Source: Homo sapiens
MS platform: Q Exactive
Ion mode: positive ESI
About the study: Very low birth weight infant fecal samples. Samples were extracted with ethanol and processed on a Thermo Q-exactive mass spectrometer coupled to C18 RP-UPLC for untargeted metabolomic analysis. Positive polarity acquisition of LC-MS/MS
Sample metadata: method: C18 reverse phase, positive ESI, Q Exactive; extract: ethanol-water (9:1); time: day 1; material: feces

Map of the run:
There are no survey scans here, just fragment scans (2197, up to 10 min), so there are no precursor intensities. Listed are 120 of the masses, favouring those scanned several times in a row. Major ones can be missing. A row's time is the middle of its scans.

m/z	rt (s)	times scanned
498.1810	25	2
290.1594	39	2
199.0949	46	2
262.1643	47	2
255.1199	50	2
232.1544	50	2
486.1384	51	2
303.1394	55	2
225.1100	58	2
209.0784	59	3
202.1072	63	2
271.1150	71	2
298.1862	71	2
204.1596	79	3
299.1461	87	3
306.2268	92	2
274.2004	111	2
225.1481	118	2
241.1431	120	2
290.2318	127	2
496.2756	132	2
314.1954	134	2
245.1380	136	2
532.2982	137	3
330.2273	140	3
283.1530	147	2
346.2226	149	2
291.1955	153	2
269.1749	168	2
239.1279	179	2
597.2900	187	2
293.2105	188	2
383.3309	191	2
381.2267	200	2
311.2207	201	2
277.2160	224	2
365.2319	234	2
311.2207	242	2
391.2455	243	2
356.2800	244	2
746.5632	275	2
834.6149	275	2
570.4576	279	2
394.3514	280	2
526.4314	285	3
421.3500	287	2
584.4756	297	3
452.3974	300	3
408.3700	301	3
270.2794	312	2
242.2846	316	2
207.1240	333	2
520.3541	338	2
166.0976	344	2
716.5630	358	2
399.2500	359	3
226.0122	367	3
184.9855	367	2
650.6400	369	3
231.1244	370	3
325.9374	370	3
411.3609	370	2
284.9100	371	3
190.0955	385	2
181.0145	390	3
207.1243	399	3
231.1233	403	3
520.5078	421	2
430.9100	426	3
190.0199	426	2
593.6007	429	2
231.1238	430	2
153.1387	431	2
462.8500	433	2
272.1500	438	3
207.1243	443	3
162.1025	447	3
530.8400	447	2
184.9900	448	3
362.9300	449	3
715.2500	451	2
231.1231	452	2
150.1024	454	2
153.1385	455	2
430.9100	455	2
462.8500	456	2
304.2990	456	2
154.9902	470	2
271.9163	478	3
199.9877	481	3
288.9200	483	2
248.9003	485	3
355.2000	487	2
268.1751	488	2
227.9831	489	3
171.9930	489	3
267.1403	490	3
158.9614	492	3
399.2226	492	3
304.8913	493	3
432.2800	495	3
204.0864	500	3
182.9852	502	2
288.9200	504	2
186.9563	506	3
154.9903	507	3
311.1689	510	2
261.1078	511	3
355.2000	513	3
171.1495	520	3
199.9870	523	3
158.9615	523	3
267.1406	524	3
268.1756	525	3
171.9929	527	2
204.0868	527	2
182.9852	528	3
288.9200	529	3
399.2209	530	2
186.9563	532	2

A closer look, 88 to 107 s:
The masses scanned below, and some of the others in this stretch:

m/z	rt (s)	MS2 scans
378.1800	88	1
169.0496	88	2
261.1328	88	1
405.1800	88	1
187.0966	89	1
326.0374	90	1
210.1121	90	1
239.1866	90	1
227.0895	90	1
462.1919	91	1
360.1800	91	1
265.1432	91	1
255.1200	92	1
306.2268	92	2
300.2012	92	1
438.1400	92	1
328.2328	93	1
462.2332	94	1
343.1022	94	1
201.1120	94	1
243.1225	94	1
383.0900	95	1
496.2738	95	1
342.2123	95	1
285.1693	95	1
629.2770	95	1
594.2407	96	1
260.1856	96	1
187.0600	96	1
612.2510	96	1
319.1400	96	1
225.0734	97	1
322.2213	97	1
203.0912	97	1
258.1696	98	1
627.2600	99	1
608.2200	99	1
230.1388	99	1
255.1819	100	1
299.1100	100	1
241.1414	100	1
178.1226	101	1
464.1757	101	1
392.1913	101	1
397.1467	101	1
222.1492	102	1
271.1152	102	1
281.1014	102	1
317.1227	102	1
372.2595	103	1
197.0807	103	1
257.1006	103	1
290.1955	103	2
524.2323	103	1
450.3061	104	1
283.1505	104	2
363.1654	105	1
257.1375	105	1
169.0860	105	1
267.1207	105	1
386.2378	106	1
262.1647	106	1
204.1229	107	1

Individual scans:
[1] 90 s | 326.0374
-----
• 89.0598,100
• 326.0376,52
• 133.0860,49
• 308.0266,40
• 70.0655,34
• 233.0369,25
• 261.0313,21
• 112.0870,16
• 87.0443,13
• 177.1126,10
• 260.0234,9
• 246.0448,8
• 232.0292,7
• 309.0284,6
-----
Ion formula C11H12N5O3S2+; adduct and structure open.

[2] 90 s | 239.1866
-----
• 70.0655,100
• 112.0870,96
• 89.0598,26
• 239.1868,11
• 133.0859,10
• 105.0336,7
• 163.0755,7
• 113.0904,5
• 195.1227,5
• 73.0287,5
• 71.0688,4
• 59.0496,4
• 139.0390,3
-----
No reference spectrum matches. Formula: undetermined. Small ions: 70.0655 C4H8N+. Possible markers: 70.0655 (proline immonium).

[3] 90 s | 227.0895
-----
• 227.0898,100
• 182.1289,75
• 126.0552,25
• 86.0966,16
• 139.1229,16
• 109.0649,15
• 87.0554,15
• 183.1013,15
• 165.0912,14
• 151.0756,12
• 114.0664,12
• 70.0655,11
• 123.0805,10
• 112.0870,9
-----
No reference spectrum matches. Formula: undetermined. Small ions: 87.0554 C3H7N2O+, 70.0655 C4H8N+.

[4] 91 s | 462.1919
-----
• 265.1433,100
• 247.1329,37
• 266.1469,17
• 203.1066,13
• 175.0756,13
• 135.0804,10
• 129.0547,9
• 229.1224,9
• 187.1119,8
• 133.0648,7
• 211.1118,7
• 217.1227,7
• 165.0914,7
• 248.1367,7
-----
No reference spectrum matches. Formula: undetermined.

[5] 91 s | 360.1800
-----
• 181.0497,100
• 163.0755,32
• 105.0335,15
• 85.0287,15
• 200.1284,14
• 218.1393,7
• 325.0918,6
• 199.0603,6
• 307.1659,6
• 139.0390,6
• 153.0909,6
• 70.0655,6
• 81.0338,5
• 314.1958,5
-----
C20H26NO5+; most likely C20H22O5 as [M+NH4]+. No structure assigned.
Peak formulas, by exact mass: m/z 81.0338 C5H5O+; m/z 85.0287 C4H5O2+; m/z 105.0335 C7H5O+; m/z 139.0390 C7H7O3+; m/z 153.0909 C9H13O2+; m/z 163.0755 C10H11O2+ (loss of C10H15NO3); m/z 181.0497 C9H9O4+ (loss of C11H17NO); m/z 199.0603 C9H11O5+ (loss of C11H15N); m/z 200.1284 C10H18NO3+ (loss of C10H8O2); m/z 218.1393 C10H20NO4+ (loss of C10H6O)
Candidates for C20H22O5 [M+NH4]+, with the chance of each: Di(propylene glycol) dibenzoate, CC(COCC(C)OC(=O)c1ccccc1)OC(=O)c1ccccc1 0.09; 2-(2-benzoyloxypropoxy)propyl benzoate, CC(COC(=O)c1ccccc1)OCC(C)OC(=O)c1ccccc1 0.04; 3-(3-benzoyloxypropoxy)propyl benzoate, O=C(OCCCOCCCOC(=O)c1ccccc1)c1ccccc1 0.04; none of these 0.83

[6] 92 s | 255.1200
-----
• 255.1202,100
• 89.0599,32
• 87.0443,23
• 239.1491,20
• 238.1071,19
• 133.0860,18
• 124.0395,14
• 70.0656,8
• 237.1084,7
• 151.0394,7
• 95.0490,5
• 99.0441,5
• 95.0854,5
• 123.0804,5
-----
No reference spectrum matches. Formula: undetermined. Mass differences fit H2O to 237.1084. Small ions: 95.0854 C7H11+, 89.0599 C4H9O2+, 87.0443 C4H7O2+. Possible markers: 89.0599 (polyethylene glycol unit).

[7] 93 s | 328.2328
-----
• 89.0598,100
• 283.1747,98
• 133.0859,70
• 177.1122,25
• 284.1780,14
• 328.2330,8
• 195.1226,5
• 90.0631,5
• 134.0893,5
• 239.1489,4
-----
Tentatively CCOCCOCCOCCOCCOCCOCCO (C14H30O7, [M+NH4]+). Likely class: Organooxygen compounds.
Peak formulas, by exact mass: m/z 89.0598 C4H9O2+; m/z 133.0859 C6H13O3+; m/z 177.1122 C8H17O4+; m/z 195.1226 C8H19O5+ (loss of C6H15NO2); m/z 283.1747 C12H27O7+ (loss of C2H7N); m/z 328.2330 C14H34NO7+ (precursor)
Candidates for C14H30O7 [M+NH4]+, with the chance of each: CCOCCOCCOCCOCCOCCOCCO 0.63; none of these 0.37

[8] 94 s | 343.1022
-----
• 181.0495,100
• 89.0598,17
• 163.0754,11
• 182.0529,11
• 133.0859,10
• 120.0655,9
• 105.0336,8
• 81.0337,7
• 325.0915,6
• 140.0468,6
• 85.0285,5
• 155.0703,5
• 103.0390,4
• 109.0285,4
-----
[M+H-H2O]+ of C15H20O10; a weak lead is COc1cc(C(=O)OCC2OC(O)C(O)C(O)C2O)cc(OC)c1O or something close to it. Likely class: Tannins.
Peak formulas, by exact mass: m/z 81.0337 C5H5O+; m/z 85.0285 C4H5O2+; m/z 89.0598 C4H9O2+; m/z 103.0390 C4H7O3+; m/z 105.0336 C7H5O+; m/z 109.0285 C6H5O2+; m/z 133.0859 C6H13O3+; m/z 155.0703 C8H11O3+ (loss of C7H8O6); m/z 163.0754 C10H11O2+ (loss of C5H8O7); m/z 181.0495 C9H9O4+ (loss of C6H10O5); m/z 325.0915 C15H17O8+ (loss of H2O)

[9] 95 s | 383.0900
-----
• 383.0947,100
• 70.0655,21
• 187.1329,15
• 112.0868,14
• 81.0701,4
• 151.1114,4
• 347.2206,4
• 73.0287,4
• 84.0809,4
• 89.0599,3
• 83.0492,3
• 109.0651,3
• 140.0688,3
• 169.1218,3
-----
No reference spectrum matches. Formula: undetermined. Small ions: 89.0599 C4H9O2+, 84.0809 C5H10N+, 81.0701 C6H9+, 73.0287 C3H5O2+, 70.0655 C4H8N+. Possible markers: 89.0599 (polyethylene glycol unit), 84.0809 (lysine or pipecolate immonium), 70.0655 (proline immonium).

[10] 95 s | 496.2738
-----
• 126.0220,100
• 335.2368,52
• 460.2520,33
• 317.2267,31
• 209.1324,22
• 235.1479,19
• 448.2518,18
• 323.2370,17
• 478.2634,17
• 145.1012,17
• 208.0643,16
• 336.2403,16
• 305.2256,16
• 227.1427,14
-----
Ion formula C26H42NO6S+; adduct and structure open.
Peak formulas, by exact mass: m/z 126.0220 C2H8NO3S+; m/z 145.1012 C11H13+; m/z 208.0643 C7H14NO4S+; m/z 209.1324 C16H17+; m/z 227.1427 C16H19O+; m/z 235.1479 C18H19+; m/z 305.2256 C23H29+; m/z 317.2267 C24H29+; m/z 323.2370 C23H31O+; m/z 335.2368 C24H31O+; m/z 448.2518 C25H38NO4S+ (loss of CH4O2); m/z 460.2520 C26H38NO4S+ (loss of 2 H2O); m/z 478.2634 C26H40NO5S+ (loss of H2O)

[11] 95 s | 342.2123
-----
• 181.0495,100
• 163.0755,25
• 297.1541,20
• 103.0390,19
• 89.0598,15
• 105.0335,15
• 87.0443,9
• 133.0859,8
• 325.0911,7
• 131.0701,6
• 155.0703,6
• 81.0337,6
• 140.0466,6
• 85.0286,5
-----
Tentative composition C14H32NO8+.
Peak formulas, by exact mass: m/z 81.0337 C5H5O+; m/z 85.0286 C4H5O2+; m/z 87.0443 C4H7O2+; m/z 89.0598 C4H9O2+; m/z 103.0390 C4H7O3+; m/z 105.0335 C7H5O+; m/z 131.0701 C6H11O3+; m/z 133.0859 C6H13O3+; m/z 155.0703 C8H11O3+; m/z 163.0755 C10H11O2+; m/z 181.0495 C9H9O4+; m/z 297.1541 C12H25O8+ (loss of C2H7N)

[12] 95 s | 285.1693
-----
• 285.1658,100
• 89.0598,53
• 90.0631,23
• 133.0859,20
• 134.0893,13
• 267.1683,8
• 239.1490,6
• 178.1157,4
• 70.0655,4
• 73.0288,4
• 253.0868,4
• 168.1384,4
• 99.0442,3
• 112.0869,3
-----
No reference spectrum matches. Formula: undetermined. Small ions: 89.0598 C4H9O2+, 73.0288 C3H5O2+, 70.0655 C4H8N+. Possible markers: 89.0598 (polyethylene glycol unit).

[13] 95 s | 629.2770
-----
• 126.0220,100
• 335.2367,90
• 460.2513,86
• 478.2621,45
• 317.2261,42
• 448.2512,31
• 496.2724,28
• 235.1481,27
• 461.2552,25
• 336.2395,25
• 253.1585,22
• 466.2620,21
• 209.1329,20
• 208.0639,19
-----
Tentative composition C26H49N2O11S2+.
Peak formulas, by exact mass: m/z 126.0220 C2H8NO3S+; m/z 208.0639 C7H14NO4S+; m/z 460.2513 C22H38NO9+ (loss of C4H11NO2S2); m/z 478.2621 C22H40NO10+ (loss of C4H9NOS2); m/z 496.2724 C22H42NO11+ (loss of C4H7NS2)

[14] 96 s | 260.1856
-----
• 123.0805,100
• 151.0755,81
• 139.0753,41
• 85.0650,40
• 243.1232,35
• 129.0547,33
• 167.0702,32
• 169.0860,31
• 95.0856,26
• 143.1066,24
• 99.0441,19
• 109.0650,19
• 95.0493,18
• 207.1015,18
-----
Tentative composition C13H26NO4+.
Peak formulas, by exact mass: m/z 85.0650 C5H9O+ (loss of C8H17NO3); m/z 95.0493 C6H7O+; m/z 95.0856 C7H11+ (loss of C6H15NO4); m/z 99.0441 C5H7O2+ (loss of C8H19NO2); m/z 109.0650 C7H9O+; m/z 123.0805 C8H11O+; m/z 129.0547 C6H9O3+ (loss of C7H17NO); m/z 139.0753 C8H11O2+; m/z 143.1066 C8H15O2+ (loss of C5H11NO2)

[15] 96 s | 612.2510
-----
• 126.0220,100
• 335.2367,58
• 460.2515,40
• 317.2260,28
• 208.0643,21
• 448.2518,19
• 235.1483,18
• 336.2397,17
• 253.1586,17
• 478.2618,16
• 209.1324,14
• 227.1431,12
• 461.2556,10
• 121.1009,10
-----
C26H46NO11S2+; most likely C26H45NO11S2 as [M+H]+. No structure assigned. Likely class: Steroids and steroid derivatives.
Peak formulas, by exact mass: m/z 121.1009 C9H13+; m/z 126.0220 C2H8NO3S+; m/z 208.0643 C7H14NO4S+; m/z 209.1324 C16H17+; m/z 227.1431 C16H19O+; m/z 235.1483 C18H19+; m/z 253.1586 C18H21O+; m/z 317.2260 C24H29+; m/z 335.2367 C24H31O+; m/z 460.2515 C22H38NO9+ (loss of C4H8O2S2); m/z 478.2618 C22H40NO10+ (loss of C4H6OS2)

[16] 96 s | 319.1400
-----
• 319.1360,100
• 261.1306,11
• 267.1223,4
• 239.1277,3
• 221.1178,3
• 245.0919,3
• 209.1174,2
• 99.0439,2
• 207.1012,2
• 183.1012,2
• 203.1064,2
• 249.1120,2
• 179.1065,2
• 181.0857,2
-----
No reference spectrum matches. Formula: undetermined.

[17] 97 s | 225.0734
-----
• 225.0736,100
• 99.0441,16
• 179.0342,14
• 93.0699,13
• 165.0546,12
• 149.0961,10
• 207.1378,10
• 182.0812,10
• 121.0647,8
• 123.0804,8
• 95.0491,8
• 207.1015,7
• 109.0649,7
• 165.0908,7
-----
C9H14NaO5+; most likely C9H14O5 as [M+Na]+. No structure assigned. This scan alone may not settle the call.
Peak formulas, by exact mass: m/z 93.0699 C7H9+ (loss of C2H5NaO5); m/z 95.0491 C6H7O+ (loss of C3H7NaO4); m/z 99.0441 C5H7O2+ (loss of C4H7NaO3); m/z 109.0649 C7H9O+ (loss of C2H5NaO4); m/z 121.0647 C8H9O+; m/z 123.0804 C8H11O+ (loss of CH3NaO4); m/z 165.0546 C9H9O3+; m/z 225.0736 C9H14NaO5+ (precursor)

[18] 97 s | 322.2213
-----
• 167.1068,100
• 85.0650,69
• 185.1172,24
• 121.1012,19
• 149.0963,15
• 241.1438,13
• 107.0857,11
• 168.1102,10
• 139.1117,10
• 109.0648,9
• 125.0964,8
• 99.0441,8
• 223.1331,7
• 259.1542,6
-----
C15H32NO6+; most likely C15H28O6 as [M+NH4]+. No structure assigned.
Peak formulas, by exact mass: m/z 85.0650 C5H9O+; m/z 99.0441 C5H7O2+; m/z 107.0857 C8H11+; m/z 109.0648 C7H9O+; m/z 121.1012 C9H13+; m/z 125.0964 C8H13O+; m/z 139.1117 C9H15O+; m/z 149.0963 C10H13O+; m/z 167.1068 C10H15O2+; m/z 223.1331 C13H19O3+; m/z 241.1438 C13H21O4+; m/z 259.1542 C13H23O5+

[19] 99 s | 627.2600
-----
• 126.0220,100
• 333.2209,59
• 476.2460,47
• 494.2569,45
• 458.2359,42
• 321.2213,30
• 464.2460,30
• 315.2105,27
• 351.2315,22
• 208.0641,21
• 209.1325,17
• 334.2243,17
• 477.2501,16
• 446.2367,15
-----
C26H47N2O11S2+; most likely C26H43NO11S2 as [M+NH4]+. No structure assigned.
Peak formulas, by exact mass: m/z 126.0220 C2H8NO3S+; m/z 208.0641 C7H14NO4S+; m/z 476.2460 C22H38NO10+ (loss of C4H9NOS2); m/z 494.2569 C22H40NO11+ (loss of C4H7NS2)

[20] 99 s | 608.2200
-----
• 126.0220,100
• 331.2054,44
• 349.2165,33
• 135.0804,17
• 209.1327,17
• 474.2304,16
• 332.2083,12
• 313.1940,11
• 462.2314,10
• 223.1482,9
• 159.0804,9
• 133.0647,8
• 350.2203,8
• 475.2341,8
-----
C26H42NO11S2+; most likely C26H41NO11S2 as [M+H]+. No structure assigned. Likely class: Steroids and steroid derivatives.
Peak formulas, by exact mass: m/z 126.0220 C2H8NO3S+; m/z 133.0647 C9H9O+; m/z 135.0804 C9H11O+; m/z 159.0804 C11H11O+; m/z 209.1327 C16H17+; m/z 223.1482 C17H19+; m/z 313.1940 C24H25+; m/z 331.2054 C24H27O+; m/z 349.2165 C24H29O2+

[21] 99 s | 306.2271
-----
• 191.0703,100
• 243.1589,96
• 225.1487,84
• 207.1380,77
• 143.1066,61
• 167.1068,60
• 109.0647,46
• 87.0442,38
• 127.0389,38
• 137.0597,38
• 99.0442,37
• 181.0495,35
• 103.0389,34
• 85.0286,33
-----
Tentative composition C15H32NO5+.
Peak formulas, by exact mass: m/z 85.0286 C4H5O2+; m/z 87.0442 C4H7O2+; m/z 99.0442 C5H7O2+; m/z 103.0389 C4H7O3+; m/z 109.0647 C7H9O+; m/z 127.0389 C6H7O3+; m/z 137.0597 C8H9O2+; m/z 143.1066 C8H15O2+ (loss of C7H17NO3); m/z 167.1068 C10H15O2+; m/z 207.1380 C13H19O2+; m/z 225.1487 C13H21O3+; m/z 243.1589 C13H23O4+

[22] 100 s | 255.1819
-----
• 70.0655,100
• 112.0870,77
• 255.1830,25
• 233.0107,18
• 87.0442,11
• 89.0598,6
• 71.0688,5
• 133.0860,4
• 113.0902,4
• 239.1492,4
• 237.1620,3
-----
Tentative composition C12H23N4O2+.
Peak formulas, by exact mass: m/z 70.0655 C4H8N+ (loss of C8H15N3O2); m/z 87.0442 C4H7O2+ (loss of C8H16N4); m/z 112.0870 C5H10N3+ (loss of C7H13NO2); m/z 255.1830 C12H23N4O2+ (precursor)

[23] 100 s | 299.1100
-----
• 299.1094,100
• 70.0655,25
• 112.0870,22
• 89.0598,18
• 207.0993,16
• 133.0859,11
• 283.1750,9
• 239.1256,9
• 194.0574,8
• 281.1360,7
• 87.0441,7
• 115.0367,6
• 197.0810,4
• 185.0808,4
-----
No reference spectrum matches. Formula: undetermined. Small ions: 89.0598 C4H9O2+, 87.0441 C4H7O2+, 70.0655 C4H8N+. Possible markers: 89.0598 (polyethylene glycol unit), 70.0655 (proline immonium).

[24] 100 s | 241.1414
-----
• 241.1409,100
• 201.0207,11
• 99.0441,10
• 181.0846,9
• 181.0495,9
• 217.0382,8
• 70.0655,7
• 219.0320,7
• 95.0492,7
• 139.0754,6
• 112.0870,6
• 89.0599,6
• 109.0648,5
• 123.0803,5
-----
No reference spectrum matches. Formula: undetermined. Small ions: 89.0599 C4H9O2+, 70.0655 C4H8N+. Possible markers: 89.0599 (polyethylene glycol unit), 70.0655 (proline immonium).

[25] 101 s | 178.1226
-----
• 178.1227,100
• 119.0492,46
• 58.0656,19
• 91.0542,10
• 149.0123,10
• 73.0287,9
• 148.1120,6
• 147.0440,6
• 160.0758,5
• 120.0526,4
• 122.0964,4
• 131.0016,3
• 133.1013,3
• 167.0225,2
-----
[M]+ of C11H16NO; a weak lead is trimethyl(phenacyl)azanium, C[N+](C)(C)CC(=O)c1ccccc1 or something close to it.
Peak formulas, by exact mass: m/z 58.0656 C3H8N+ (loss of C8H8O); m/z 91.0542 C7H7+ (loss of C4H9NO); m/z 119.0492 C8H7O+ (loss of C3H9N); m/z 122.0964 C8H12N+ (loss of C3H4O); m/z 133.1013 C10H13+ (loss of CH3NO); m/z 148.1120 C10H14N+ (loss of CH2O); m/z 178.1227 C11H16NO+ (precursor)
Candidates for C11H16NO [M]+, with the chance of each: trimethyl(phenacyl)azanium, C[N+](C)(C)CC(=O)c1ccccc1 0.50; none of these 0.50

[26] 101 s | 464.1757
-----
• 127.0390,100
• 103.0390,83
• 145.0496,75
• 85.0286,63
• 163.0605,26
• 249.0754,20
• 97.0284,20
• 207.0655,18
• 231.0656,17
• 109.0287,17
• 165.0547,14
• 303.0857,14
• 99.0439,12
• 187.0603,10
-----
[M+NH4]+ of C19H26O12; a weak lead is COc1cc(OC2OC(COC(=O)CC(C)(O)CC(=O)O)C(O)C(O)C2O)ccc1O or something close to it.
Peak formulas, by exact mass: m/z 85.0286 C4H5O2+; m/z 97.0284 C5H5O2+; m/z 99.0439 C5H7O2+; m/z 103.0390 C4H7O3+; m/z 109.0287 C6H5O2+; m/z 127.0390 C6H7O3+; m/z 145.0496 C6H9O4+; m/z 163.0605 C6H11O5+; m/z 165.0547 C9H9O3+; m/z 187.0603 C8H11O5+; m/z 207.0655 C11H11O4+; m/z 231.0656 C13H11O4+; m/z 249.0754 C13H13O5+; m/z 303.0857 C16H15O6+
Candidates for C19H26O12 [M+NH4]+, with the chance of each: COc1cc(OC2OC(COC(=O)CC(C)(O)CC(=O)O)C(O)C(O)C2O)ccc1O 0.28; none of these 0.72

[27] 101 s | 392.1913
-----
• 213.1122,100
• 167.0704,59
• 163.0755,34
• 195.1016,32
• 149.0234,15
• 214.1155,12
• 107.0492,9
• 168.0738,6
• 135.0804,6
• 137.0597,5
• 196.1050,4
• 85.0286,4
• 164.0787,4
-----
[M+NH4]+ of C17H26O9; a weak lead is Dihydrosyringin, COc1cc(CCCO)cc(OC)c1OC1OC(CO)C(O)C(O)C1O or something close to it. Likely class: Organooxygen compounds.
Peak formulas, by exact mass: m/z 107.0492 C7H7O+; m/z 135.0804 C9H11O+; m/z 137.0597 C8H9O2+; m/z 149.0234 C8H5O3+; m/z 163.0755 C10H11O2+; m/z 167.0704 C9H11O3+; m/z 195.1016 C11H15O3+ (loss of C6H15NO6); m/z 213.1122 C11H17O4+ (loss of C6H13NO5)

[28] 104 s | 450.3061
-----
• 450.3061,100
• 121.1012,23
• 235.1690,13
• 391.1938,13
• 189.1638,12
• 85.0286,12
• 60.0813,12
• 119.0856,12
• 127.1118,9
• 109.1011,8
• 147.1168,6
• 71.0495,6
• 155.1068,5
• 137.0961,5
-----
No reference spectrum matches. Formula: undetermined. Small ions: 147.1168 C11H15+, 121.1012 C9H13+, 119.0856 C9H11+, 109.1011 C8H13+, 85.0286 C4H5O2+, 60.0813 C3H10N+. Possible markers: 85.0286 (the acylcarnitine marker).

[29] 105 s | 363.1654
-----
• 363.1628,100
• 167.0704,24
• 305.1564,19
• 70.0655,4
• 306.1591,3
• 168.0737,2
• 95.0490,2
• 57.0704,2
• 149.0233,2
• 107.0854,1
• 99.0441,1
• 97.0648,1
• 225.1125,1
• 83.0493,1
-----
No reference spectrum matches. Formula: undetermined. Small ions: 107.0854 C8H11+, 70.0655 C4H8N+, 57.0704 C4H9+. Possible markers: 70.0655 (proline immonium).

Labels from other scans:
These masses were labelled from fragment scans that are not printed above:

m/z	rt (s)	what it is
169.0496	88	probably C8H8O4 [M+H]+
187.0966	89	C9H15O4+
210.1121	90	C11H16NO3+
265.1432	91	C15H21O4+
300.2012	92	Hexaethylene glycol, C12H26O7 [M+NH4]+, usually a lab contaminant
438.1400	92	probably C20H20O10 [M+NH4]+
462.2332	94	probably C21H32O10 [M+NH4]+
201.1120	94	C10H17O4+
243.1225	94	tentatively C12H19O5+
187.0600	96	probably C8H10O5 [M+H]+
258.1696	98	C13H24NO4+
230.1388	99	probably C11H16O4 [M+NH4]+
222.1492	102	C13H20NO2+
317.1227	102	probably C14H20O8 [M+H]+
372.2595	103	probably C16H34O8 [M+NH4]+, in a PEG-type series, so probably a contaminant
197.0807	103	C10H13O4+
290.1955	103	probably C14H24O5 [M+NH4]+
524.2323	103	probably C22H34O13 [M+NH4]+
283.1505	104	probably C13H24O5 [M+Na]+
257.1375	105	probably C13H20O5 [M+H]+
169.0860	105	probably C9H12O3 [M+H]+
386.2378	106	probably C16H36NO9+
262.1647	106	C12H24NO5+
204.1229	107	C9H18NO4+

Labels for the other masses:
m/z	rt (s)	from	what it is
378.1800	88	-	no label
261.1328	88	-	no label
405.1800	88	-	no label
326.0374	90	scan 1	probably C11H12N5O3S2+
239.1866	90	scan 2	no label
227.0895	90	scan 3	no label
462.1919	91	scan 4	no label
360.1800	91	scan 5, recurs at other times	probably C20H22O5 [M+NH4]+ (perhaps background, or a peak's tail)
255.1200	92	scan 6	no label
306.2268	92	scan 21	tentatively C15H32NO5+
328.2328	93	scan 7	tentatively CCOCCOCCOCCOCCOCCOCCO, C14H30O7 [M+NH4]+, usually a lab contaminant
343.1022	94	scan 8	tentatively COc1cc(C(=O)OCC2OC(O)C(O)C(O)C2O)cc(OC)c1O or an isomer, C15H20O10 [M+H-H2O]+
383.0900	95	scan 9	no label
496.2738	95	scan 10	C26H42NO6S+
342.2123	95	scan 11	tentatively C14H32NO8+
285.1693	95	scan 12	no label
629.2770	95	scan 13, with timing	probably [M+NH4]+ of the molecule that gives 612.2510 (C26H45NO11S2)
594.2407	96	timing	probably [M+H-H2O]+ of the molecule that gives 612.2510 (C26H45NO11S2)
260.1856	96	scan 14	tentatively C13H26NO4+
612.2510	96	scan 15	probably C26H45NO11S2 [M+H]+
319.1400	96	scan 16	no label
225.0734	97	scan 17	probably C9H14O5 [M+Na]+
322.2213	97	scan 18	probably C15H28O6 [M+NH4]+
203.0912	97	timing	probably [M+H]+ of the molecule that gives 225.0734 (C9H14O5)
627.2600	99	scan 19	probably C26H43NO11S2 [M+NH4]+
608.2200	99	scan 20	probably C26H41NO11S2 [M+H]+
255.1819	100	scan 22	tentatively C12H23N4O2+
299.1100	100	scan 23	no label
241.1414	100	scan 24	no label
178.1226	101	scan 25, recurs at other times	tentatively trimethyl(phenacyl)azanium or an isomer, C11H16NO [M]+ (perhaps background, or a peak's tail)
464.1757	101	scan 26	tentatively COc1cc(OC2OC(COC(=O)CC(C)(O)CC(=O)O)C(O)C(O)C2O)ccc1O or an isomer, C19H26O12 [M+NH4]+
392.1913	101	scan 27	tentatively Dihydrosyringin or an isomer, C17H26O9 [M+NH4]+
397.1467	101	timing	probably [M+Na]+ of the molecule that gives 392.1913 (tentatively Dihydrosyringin or an isomer)
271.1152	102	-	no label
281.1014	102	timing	probably [M+H-2H2O]+ of the molecule that gives 317.1227 (C14H20O8)
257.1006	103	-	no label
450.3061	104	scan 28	no label
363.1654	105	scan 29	no label
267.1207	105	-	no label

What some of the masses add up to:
- At 96 s, 3 masses probably come from one molecule, C26H45NO11S2: 612.2510 [M+H]+, 629.2770 [M+NH4]+ and 594.2407 [M+H-H2O]+.
- At 97 s, 2 masses probably come from one molecule, C9H14O5: 225.0734 [M+Na]+ and 203.0912 [M+H]+.
- At 101 s, 2 masses probably come from one molecule, tentatively Dihydrosyringin or an isomer (C17H26O9): 392.1913 [M+NH4]+ and 397.1467 [M+Na]+.
- At 102 s, 2 masses probably come from one molecule, C14H20O8: 317.1227 [M+H]+ and 281.1014 [M+H-2H2O]+.